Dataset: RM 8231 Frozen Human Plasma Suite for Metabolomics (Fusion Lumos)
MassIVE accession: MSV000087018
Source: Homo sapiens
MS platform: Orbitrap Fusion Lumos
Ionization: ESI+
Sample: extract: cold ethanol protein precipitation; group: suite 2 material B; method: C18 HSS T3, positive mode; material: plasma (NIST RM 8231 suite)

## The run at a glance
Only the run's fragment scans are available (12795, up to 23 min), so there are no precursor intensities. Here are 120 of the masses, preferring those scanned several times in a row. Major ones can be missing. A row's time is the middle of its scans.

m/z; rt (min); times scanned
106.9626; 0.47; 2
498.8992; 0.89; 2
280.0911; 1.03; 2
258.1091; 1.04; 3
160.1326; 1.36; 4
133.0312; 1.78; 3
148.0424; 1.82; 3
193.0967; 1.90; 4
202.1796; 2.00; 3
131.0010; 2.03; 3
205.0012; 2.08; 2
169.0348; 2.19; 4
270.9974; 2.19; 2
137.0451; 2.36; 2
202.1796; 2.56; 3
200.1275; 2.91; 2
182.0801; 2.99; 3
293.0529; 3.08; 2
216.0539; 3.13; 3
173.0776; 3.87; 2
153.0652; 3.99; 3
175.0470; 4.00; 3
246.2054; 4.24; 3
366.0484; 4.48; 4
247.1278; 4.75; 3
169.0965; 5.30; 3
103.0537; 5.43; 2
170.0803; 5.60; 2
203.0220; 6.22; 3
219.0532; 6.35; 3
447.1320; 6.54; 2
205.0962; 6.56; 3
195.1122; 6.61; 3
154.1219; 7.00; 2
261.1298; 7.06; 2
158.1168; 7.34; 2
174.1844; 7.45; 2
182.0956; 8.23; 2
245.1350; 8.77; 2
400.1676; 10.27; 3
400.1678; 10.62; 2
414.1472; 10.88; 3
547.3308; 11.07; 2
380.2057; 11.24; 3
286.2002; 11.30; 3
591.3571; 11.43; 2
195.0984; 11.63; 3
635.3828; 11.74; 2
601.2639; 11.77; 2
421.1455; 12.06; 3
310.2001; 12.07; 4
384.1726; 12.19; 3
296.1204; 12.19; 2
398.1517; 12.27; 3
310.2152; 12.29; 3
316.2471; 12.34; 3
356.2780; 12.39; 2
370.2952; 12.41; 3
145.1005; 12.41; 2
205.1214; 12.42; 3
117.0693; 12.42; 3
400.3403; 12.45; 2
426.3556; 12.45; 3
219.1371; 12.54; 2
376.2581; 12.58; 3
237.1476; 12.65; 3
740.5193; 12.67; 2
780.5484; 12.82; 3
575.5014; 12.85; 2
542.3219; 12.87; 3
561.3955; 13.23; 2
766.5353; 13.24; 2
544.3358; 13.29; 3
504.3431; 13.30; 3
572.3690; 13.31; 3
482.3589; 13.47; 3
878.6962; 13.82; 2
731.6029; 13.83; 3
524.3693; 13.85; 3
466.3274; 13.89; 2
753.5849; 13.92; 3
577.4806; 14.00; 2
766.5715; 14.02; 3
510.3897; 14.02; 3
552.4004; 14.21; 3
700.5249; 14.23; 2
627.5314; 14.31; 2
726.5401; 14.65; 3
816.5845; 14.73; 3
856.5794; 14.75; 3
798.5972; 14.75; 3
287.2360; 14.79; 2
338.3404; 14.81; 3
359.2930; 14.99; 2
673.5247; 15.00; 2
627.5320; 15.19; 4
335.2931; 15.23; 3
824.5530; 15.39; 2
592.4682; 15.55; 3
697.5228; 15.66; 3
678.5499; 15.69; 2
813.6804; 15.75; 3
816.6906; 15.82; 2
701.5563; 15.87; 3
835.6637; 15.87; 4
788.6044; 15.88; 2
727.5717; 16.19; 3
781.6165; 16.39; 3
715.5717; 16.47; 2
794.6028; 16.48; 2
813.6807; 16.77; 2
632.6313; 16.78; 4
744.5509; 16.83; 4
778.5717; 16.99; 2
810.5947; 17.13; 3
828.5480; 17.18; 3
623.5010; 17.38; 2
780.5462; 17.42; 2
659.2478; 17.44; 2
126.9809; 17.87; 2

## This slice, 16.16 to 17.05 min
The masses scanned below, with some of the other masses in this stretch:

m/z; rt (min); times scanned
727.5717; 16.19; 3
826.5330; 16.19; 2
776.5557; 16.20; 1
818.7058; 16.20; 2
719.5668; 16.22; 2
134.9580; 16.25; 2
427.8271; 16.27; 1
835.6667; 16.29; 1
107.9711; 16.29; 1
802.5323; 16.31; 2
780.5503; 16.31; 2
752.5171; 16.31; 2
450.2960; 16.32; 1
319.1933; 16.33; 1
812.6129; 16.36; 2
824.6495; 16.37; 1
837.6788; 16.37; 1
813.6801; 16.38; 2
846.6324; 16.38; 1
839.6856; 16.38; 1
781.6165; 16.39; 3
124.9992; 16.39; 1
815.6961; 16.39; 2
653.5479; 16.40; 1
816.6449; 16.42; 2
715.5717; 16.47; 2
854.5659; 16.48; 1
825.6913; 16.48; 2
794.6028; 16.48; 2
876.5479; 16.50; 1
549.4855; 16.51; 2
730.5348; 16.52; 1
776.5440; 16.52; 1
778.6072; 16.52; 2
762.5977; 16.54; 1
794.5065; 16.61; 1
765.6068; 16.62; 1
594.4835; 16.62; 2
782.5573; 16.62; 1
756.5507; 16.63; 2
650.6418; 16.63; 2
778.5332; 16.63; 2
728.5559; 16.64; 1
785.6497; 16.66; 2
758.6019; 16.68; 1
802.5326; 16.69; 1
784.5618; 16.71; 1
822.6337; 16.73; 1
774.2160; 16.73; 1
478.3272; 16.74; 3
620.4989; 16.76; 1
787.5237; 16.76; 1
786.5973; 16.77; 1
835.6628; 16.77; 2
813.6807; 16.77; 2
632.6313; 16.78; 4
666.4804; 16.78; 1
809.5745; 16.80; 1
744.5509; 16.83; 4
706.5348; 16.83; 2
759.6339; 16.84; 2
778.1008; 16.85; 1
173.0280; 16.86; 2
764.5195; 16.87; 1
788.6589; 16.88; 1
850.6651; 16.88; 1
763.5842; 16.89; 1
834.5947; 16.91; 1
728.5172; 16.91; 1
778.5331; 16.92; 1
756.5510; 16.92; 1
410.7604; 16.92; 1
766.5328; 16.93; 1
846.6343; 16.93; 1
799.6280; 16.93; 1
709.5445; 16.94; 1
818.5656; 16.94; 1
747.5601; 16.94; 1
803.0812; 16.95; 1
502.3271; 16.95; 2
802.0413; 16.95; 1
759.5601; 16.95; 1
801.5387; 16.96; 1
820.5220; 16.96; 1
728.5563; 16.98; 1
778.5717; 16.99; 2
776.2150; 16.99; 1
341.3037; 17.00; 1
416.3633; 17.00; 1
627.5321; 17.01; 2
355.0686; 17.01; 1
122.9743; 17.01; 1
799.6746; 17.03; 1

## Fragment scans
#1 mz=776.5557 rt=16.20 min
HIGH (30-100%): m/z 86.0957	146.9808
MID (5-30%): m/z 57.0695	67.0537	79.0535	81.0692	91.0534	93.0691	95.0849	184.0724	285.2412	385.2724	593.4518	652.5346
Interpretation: The ion is C45H79NO7P+. This scan alone may not settle the call.

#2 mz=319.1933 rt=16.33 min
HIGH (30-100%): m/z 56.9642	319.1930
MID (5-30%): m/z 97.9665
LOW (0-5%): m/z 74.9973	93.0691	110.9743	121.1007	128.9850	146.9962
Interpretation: Fragments with one fitting formula: 121.1007 C9H13+, 93.0691 C7H9+. No confident formula. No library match.

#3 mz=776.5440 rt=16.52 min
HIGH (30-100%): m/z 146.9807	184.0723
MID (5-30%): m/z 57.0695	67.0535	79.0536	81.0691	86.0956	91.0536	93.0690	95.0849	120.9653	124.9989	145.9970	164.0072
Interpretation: Fragments with one fitting formula: 95.0849 C7H11+, 93.0690 C7H9+, 91.0536 C7H7+, 86.0956 C5H12N+, 81.0691 C6H9+, 79.0536 C6H7+, 67.0535 C5H7+, 57.0695 C4H9+. No confident formula. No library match.

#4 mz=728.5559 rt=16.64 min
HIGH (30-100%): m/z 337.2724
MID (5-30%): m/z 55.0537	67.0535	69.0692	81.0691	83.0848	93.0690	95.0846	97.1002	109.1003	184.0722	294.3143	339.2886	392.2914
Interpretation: The ion is C41H79NO7P+. (p = 1.00). Likely class: Glycerophospholipids.
Annotated peaks: 392.2914 = C27H38NO+ | 339.2886 = C24H37N+• | 294.3143 = C20H40N+ | 184.0722 = C5H15NO4P+ | 109.1003 = C8H13+ | 97.1002 = C7H13+ | 95.0846 = C7H11+ | 93.0690 = C7H9+ | 83.0848 = C6H11+ | 81.0691 = C6H9+ | 69.0692 = C5H9+ | 67.0535 = C5H7+ | 55.0537 = C4H7+

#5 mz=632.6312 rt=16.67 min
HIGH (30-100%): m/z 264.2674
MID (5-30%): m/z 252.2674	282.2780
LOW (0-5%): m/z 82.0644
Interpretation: Fragments are those of a ceramide. Mass fits Cer 18:1;O2/24:0, C42H83NO3, as [M+H-H2O]+.
Annotated peaks: 282.2780 = C18H36NO+ | 264.2674 = C18H34N+ | 252.2674 = C17H34N+

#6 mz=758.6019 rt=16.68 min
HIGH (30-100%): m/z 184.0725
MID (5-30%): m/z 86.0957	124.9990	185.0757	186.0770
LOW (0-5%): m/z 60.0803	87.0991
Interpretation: The ion is C43H85NO7P+. (p = 0.99). Likely class: Glycerophospholipids.
Annotated peaks: 184.0725 = C5H15NO4P+ | 124.9990 = C2H6O4P+ | 86.0957 = C5H12N+

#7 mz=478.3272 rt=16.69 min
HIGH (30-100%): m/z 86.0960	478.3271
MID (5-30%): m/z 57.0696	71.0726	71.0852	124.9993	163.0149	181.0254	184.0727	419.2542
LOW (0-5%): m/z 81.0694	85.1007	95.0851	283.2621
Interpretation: [M+H-H2O]+ of LPC 16:0, C24H50NO7P. (p = 0.95).
Annotated peaks: 478.3271 = C24H49NO6P+ precursor | 184.0727 = C5H15NO4P+ | 181.0254 = C5H10O5P+ | 163.0149 = C5H8O4P+ | 124.9993 = C2H6O4P+ | 95.0851 = C7H11+ | 86.0960 = C5H12N+ | 85.1007 = C6H13+ | 71.0852 = C5H11+ | 57.0696 = C4H9+

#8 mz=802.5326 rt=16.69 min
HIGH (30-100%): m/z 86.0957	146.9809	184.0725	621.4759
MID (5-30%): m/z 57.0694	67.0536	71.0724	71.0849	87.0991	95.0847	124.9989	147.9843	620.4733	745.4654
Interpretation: The ion is C44H78NNaO8P+. (p = 0.97).
Annotated peaks: 620.4733 = C35H68NNaO4P+ | 146.9809 = C2H5NaO4P+ | 95.0847 = C7H11+ | 86.0957 = C5H12N+ | 71.0849 = C5H11+ | 67.0536 = C5H7+ | 57.0694 = C4H9+

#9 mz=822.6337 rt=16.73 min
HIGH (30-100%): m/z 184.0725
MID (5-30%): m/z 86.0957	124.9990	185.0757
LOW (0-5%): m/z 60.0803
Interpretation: Level 3: PC O-40:5 | C48H88NO7P | [M+H]+.
Annotated peaks: 184.0725 = C5H15NO4P+ | 124.9990 = C2H6O4P+ | 86.0957 = C5H12N+

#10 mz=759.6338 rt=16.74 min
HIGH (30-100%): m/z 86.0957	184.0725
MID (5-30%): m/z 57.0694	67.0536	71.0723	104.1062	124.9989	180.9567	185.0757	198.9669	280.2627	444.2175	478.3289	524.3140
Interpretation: Level 3: SM 38:1;O2 | C43H87N2O6P | [M+H]+.
Annotated peaks: 184.0725 = C5H15NO4P+ | 124.9989 = C2H6O4P+ | 104.1062 = C5H14NO+ | 86.0957 = C5H12N+ | 67.0536 = C5H7+ | 57.0694 = C4H9+

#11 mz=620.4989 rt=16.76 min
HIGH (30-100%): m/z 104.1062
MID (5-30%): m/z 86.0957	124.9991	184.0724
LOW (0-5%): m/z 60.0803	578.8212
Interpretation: [M+H]+ of LPC O-26:1, C34H70NO6P. (p = 0.98).
Annotated peaks: 184.0724 = C5H15NO4P+ | 124.9991 = C2H6O4P+ | 104.1062 = C5H14NO+ | 86.0957 = C5H12N+ | 60.0803 = C3H10N+

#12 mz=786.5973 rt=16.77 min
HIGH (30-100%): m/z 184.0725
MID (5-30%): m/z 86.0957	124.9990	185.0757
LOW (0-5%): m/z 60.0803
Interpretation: phosphatidylcholine; PC 36:2; C44H84NO8P; [M+H]+.
Annotated peaks: 184.0725 = C5H15NO4P+ | 124.9990 = C2H6O4P+ | 86.0957 = C5H12N+

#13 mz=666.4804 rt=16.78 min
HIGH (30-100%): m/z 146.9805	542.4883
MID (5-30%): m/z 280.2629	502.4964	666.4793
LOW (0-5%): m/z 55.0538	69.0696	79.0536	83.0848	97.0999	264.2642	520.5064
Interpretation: C36H70NNaO6P+; most likely C36H70NO6P as [M+Na]+. No structure assigned. (p = 0.90).
Annotated peaks: 666.4793 = C36H70NNaO6P+ precursor | 542.4883 = C34H65NNaO2+ | 146.9805 = C2H5NaO4P+
Chance of each structure for C36H70NO6P [M+Na]+: CCCCCCCCCCCCCC=CC(O)C(COP1(=O)OCCO1)NC(=O)CCCCCCCCCCCCCCC (in silico), p=0.21 | something else, p=0.79

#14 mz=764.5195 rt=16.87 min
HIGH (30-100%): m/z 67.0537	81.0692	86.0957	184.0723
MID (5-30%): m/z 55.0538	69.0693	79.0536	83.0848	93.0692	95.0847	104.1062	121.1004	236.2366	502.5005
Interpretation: Best ion formula, uncertain: C43H75NO8P+. (p = 0.82).
Annotated peaks: 184.0723 = C5H15NO4P+ | 121.1004 = C9H13+ | 104.1062 = C5H14NO+ | 95.0847 = C7H11+ | 93.0692 = C7H9+ | 86.0957 = C5H12N+ | 83.0848 = C6H11+ | 81.0692 = C6H9+ | 79.0536 = C6H7+ | 69.0693 = C5H9+ | 67.0537 = C5H7+ | 55.0538 = C4H7+

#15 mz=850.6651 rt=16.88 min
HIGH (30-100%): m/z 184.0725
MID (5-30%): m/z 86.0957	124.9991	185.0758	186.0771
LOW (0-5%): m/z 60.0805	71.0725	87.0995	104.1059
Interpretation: Level 3: PC O-42:5 | C50H92NO7P | [M+H]+.
Annotated peaks: 184.0725 = C5H15NO4P+ | 124.9991 = C2H6O4P+ | 86.0957 = C5H12N+

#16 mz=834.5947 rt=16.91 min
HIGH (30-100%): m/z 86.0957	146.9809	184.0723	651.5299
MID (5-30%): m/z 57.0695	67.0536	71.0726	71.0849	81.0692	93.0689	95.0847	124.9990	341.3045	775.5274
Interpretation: C46H86NNaO8P+; most likely C46H86NO8P as [M+Na]+. No structure assigned. (p = 0.81). Likely class: Glycerophospholipids.
Annotated peaks: 651.5299 = C43H71O4+ | 146.9809 = C2H5NaO4P+ | 95.0847 = C7H11+ | 93.0689 = C7H9+ | 86.0957 = C5H12N+ | 81.0692 = C6H9+ | 71.0849 = C5H11+ | 67.0536 = C5H7+ | 57.0695 = C4H9+

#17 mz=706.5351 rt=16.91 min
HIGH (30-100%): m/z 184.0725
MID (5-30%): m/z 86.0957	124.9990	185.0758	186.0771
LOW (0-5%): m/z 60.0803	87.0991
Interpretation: Level 3: PC 30:0 | C38H76NO8P | [M+H]+.
Annotated peaks: 184.0725 = C5H15NO4P+ | 124.9990 = C2H6O4P+ | 86.0957 = C5H12N+

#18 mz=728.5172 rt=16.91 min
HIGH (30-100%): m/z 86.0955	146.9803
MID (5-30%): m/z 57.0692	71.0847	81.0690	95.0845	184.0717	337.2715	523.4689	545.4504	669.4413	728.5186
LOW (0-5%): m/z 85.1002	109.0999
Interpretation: C38H76NNaO8P+; most likely C38H76NO8P as [M+Na]+. No structure assigned. (p = 0.92).
Annotated peaks: 728.5186 = C38H76NNaO8P+ precursor | 669.4413 = C35H67NaO8P+ (C3H9N lost) | 545.4504 = C33H62NaO4+ | 523.4689 = C33H63O4+ | 337.2715 = C21H37O3+ | 146.9803 = C2H5NaO4P+ | 109.0999 = C8H13+ | 95.0845 = C7H11+ | 86.0955 = C5H12N+ | 85.1002 = C6H13+ | 81.0690 = C6H9+ | 71.0847 = C5H11+ | 57.0692 = C4H9+

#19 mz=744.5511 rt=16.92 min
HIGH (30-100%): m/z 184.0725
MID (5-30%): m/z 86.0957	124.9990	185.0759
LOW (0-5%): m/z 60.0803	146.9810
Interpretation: C41H79NO8P+; most likely C41H78NO8P as [M+H]+. No structure assigned. (p = 0.96). Likely class: Glycerophospholipids.
Annotated peaks: 184.0725 = C5H15NO4P+ | 124.9990 = C2H6O4P+ | 86.0957 = C5H12N+

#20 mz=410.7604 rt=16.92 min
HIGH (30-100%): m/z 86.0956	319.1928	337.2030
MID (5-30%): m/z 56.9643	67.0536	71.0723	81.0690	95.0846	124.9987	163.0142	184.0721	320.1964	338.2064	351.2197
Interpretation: Fragments with one fitting formula: 95.0846 C7H11+, 86.0956 C5H12N+, 81.0690 C6H9+, 67.0536 C5H7+. No confident formula. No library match.

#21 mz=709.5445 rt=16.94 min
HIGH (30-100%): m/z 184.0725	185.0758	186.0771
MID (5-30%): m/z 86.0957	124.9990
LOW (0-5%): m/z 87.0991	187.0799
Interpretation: Fragments with one fitting formula: 86.0957 C5H12N+. Candidate ion formulas, none certain: C37H78N2O8P+ 0.09. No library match.

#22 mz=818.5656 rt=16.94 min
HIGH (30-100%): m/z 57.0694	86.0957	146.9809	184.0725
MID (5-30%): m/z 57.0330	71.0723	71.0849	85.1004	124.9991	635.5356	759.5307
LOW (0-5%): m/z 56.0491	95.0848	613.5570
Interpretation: Best ion formula, uncertain: C45H82NNaO8P+. (p = 0.69). Likely class: Glycerophospholipids.
Annotated peaks: 635.5356 = C43H71O3+ | 146.9809 = C2H5NaO4P+ | 95.0848 = C7H11+ | 86.0957 = C5H12N+ | 85.1004 = C6H13+ | 71.0849 = C5H11+ | 57.0694 = C4H9+ | 57.0330 = C3H5O+

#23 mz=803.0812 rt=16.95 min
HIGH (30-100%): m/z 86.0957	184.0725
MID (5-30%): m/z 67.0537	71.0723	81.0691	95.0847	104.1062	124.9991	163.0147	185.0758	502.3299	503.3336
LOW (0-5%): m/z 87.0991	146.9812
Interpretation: Fragments with one fitting formula: 104.1062 C5H14NO+, 95.0847 C7H11+, 86.0957 C5H12N+, 81.0691 C6H9+, 67.0537 C5H7+. No confident formula. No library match.

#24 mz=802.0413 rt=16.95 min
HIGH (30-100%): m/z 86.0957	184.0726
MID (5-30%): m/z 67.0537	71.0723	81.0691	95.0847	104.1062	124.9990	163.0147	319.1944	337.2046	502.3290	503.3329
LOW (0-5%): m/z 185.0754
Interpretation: Fragments with one fitting formula: 104.1062 C5H14NO+, 95.0847 C7H11+, 86.0957 C5H12N+, 81.0691 C6H9+, 67.0537 C5H7+. No confident formula. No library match.

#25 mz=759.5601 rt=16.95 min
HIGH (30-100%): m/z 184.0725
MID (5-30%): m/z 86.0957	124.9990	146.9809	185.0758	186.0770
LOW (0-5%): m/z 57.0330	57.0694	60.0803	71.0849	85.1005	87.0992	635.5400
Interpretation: Best ion formula, uncertain: C39H81N2NaO8P+. This ion alone may not settle the call. (p = 0.50).
Annotated peaks: 146.9809 = C2H5NaO4P+ | 86.0957 = C5H12N+ | 57.0694 = C4H9+

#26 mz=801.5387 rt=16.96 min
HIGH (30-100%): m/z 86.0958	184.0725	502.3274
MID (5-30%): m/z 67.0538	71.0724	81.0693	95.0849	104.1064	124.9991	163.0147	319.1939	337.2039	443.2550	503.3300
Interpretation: Fragments with one fitting formula: 104.1064 C5H14NO+, 95.0849 C7H11+, 86.0958 C5H12N+, 81.0693 C6H9+, 67.0538 C5H7+. No confident formula. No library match.

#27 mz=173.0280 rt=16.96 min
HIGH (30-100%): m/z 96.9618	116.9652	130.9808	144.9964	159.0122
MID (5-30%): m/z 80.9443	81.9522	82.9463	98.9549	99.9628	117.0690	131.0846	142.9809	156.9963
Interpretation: Likely inorganic or metal-containing ion. This scan alone may not settle the call. (p = 0.78)

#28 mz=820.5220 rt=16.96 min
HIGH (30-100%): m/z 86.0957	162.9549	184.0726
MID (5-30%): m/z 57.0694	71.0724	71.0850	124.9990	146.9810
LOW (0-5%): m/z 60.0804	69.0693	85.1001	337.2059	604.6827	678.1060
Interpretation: Fragments with one fitting formula: 86.0957 C5H12N+, 71.0850 C5H11+, 57.0694 C4H9+. No confident formula. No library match.

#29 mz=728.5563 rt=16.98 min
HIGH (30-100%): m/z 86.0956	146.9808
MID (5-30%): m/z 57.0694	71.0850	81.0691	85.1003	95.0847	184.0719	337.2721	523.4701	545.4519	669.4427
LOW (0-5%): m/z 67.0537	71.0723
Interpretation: The ion is C41H79NO7P+. This scan alone may not settle the call.

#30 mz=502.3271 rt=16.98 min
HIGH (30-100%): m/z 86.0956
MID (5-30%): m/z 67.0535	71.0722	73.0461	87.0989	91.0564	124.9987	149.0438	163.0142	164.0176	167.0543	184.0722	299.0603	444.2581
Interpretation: Best ion formula, uncertain: C26H49NO6P+. (p = 0.75).
Annotated peaks: 184.0722 = C5H15NO4P+ | 163.0142 = C5H8O4P+ | 124.9987 = C2H6O4P+ | 86.0956 = C5H12N+ | 67.0535 = C5H7+

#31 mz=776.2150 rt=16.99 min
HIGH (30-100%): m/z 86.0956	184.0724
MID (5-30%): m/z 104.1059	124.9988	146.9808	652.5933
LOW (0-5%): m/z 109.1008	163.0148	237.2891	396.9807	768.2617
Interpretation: Fragments with one fitting formula: 104.1059 C5H14NO+, 86.0956 C5H12N+. No confident formula. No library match.

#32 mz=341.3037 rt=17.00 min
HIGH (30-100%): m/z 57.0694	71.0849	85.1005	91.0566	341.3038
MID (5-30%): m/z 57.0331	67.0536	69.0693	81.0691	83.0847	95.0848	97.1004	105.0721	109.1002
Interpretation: Probably MG 18:0, C21H42O4, as [M+H-H2O]+. (p = 0.80).
Annotated peaks: 341.3038 = C21H41O3+ precursor | 109.1002 = C8H13+ | 97.1004 = C7H13+ | 95.0848 = C7H11+ | 85.1005 = C6H13+ | 83.0847 = C6H11+ | 81.0691 = C6H9+ | 71.0849 = C5H11+ | 69.0693 = C5H9+ | 67.0536 = C5H7+ | 57.0694 = C4H9+ | 57.0331 = C3H5O+

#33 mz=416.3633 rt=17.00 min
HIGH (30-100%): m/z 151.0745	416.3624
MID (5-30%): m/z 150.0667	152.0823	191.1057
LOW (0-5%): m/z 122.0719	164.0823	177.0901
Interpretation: Fragments with one fitting formula: 151.0745 C9H11O2+. Candidate ion formulas, none certain: C24H51NO2P+ 0.12. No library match.

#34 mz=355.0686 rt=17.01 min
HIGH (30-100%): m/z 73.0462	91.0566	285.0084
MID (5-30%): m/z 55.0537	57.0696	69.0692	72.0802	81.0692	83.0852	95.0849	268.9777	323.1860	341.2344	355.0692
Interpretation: Likely metal adduct ion. (p = 0.97)

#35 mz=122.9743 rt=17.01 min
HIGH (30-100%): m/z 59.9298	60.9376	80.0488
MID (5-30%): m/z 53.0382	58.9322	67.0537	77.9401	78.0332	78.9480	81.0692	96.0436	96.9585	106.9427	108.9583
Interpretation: No confident formula. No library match.

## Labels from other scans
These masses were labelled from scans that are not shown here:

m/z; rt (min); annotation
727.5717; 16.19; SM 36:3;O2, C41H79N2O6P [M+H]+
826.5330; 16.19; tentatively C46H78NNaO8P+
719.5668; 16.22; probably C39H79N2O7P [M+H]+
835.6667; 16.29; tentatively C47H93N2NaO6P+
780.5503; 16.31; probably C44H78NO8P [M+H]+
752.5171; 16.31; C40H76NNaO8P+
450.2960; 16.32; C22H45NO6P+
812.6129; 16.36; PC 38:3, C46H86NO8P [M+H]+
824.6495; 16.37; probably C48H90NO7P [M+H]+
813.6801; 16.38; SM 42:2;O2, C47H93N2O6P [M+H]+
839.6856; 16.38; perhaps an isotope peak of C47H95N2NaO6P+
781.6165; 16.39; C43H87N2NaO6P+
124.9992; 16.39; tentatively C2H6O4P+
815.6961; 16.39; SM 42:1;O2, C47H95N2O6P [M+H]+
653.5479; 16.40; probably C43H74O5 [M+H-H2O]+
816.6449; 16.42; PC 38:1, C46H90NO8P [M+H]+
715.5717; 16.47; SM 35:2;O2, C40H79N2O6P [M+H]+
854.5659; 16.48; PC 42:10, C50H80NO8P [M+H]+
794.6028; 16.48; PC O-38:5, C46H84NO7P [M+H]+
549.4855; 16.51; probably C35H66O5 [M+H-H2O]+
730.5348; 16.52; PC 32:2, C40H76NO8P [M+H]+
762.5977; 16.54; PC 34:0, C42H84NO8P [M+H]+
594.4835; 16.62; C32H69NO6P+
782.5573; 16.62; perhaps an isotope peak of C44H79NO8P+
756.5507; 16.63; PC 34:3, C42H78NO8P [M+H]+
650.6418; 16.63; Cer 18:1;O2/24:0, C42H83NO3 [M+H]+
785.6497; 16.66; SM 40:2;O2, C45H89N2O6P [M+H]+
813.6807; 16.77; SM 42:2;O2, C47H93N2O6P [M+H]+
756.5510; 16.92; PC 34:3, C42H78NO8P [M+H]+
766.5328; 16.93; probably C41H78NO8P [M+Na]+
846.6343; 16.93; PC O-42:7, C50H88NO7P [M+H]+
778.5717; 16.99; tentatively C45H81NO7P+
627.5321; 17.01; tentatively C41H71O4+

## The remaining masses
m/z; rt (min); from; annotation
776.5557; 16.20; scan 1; probably C45H79NO7P+
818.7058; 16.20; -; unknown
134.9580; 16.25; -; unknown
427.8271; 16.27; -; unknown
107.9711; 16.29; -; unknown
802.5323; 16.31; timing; probably [M+Na]+ of the molecule that gives 780.5503 (C44H78NO8P)
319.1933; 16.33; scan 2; unknown
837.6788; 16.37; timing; probably [M+Na]+ of the molecule that gives 815.6961 (SM 42:1;O2)
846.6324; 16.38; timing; probably [M+Na]+ of the molecule that gives 824.6495 (C48H90NO7P)
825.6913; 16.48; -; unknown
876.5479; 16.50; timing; probably [M+Na]+ of the molecule that gives 854.5659 (PC 42:10)
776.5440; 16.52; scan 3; unknown
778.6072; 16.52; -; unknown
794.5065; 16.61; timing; probably [M+K]+ of the molecule that gives 756.5507 (PC 34:3)
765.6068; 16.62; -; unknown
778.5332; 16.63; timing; probably [M+Na]+ of the molecule that gives 756.5507 (PC 34:3)
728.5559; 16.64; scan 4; C41H79NO7P+
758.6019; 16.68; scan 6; C43H85NO7P+
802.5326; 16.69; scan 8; C44H78NNaO8P+
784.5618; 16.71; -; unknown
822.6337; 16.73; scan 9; PC O-40:5, C48H88NO7P [M+H]+
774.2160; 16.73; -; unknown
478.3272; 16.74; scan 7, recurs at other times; LPC 16:0, C24H50NO7P [M+H-H2O]+ (perhaps background, or a peak's tail)
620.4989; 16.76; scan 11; LPC O-26:1, C34H70NO6P [M+H]+
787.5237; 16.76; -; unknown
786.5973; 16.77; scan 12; PC 36:2, C44H84NO8P [M+H]+
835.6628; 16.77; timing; probably [M+Na]+ of the molecule that gives 813.6807 (SM 42:2;O2)
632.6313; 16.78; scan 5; Cer 18:1;O2/24:0, C42H83NO3 [M+H-H2O]+
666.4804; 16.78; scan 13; probably C36H70NO6P [M+Na]+
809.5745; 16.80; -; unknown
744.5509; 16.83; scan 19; probably C41H78NO8P [M+H]+
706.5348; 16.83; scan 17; PC 30:0, C38H76NO8P [M+H]+
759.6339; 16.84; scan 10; SM 38:1;O2, C43H87N2O6P [M+H]+
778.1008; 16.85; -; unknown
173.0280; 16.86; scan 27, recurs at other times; probably an inorganic or metal-containing ion (perhaps background, or a peak's tail)
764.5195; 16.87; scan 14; tentatively C43H75NO8P+
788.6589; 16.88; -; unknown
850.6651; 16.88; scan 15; PC O-42:5, C50H92NO7P [M+H]+
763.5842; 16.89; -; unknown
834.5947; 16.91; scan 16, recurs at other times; probably C46H86NO8P [M+Na]+ (perhaps background, or a peak's tail)
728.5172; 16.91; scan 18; probably C38H76NO8P [M+Na]+
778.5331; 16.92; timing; probably [M+Na]+ of the molecule that gives 756.5510 (PC 34:3)
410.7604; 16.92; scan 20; unknown
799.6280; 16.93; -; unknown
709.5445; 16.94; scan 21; unknown
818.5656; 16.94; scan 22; tentatively C45H82NNaO8P+
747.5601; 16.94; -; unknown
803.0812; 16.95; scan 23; unknown
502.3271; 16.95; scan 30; tentatively C26H49NO6P+
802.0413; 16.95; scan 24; unknown
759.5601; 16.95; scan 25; tentatively C39H81N2NaO8P+
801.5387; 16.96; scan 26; unknown
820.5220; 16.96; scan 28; unknown
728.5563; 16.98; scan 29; probably C41H79NO7P+
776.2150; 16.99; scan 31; unknown
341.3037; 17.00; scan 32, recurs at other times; likely MG 18:0, C21H42O4 [M+H-H2O]+ (perhaps background, or a peak's tail)
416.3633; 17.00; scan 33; unknown
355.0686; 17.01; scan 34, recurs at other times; probably a metal adduct ion (perhaps background, or a peak's tail)
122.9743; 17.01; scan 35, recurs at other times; unknown (perhaps background, or a peak's tail)
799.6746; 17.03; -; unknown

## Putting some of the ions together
- At 16.31 min, 2 masses probably come from one molecule, C44H78NO8P: 780.5503 [M+H]+ and 802.5323 [M+Na]+.
- At 16.37 min, 2 masses probably come from one molecule, C48H90NO7P: 824.6495 [M+H]+ and 846.6324 [M+Na]+.
- At 16.39 min, 2 masses probably come from one molecule, SM 42:1;O2 (C47H95N2O6P): 815.6961 [M+H]+ and 837.6788 [M+Na]+.
- At 16.48 min, 2 masses probably come from one molecule, PC 42:10 (C50H80NO8P): 854.5659 [M+H]+ and 876.5479 [M+Na]+.
- At 16.63 min, 3 masses probably come from one molecule, PC 34:3 (C42H78NO8P): 756.5507 [M+H]+, 778.5332 [M+Na]+ and 794.5065 [M+K]+.
- At 16.77 min, 2 masses probably come from one molecule, SM 42:2;O2 (C47H93N2O6P): 813.6807 [M+H]+ and 835.6628 [M+Na]+.
- At 16.92 min, 2 masses probably come from one molecule, PC 34:3 (C42H78NO8P): 756.5510 [M+H]+ and 778.5331 [M+Na]+.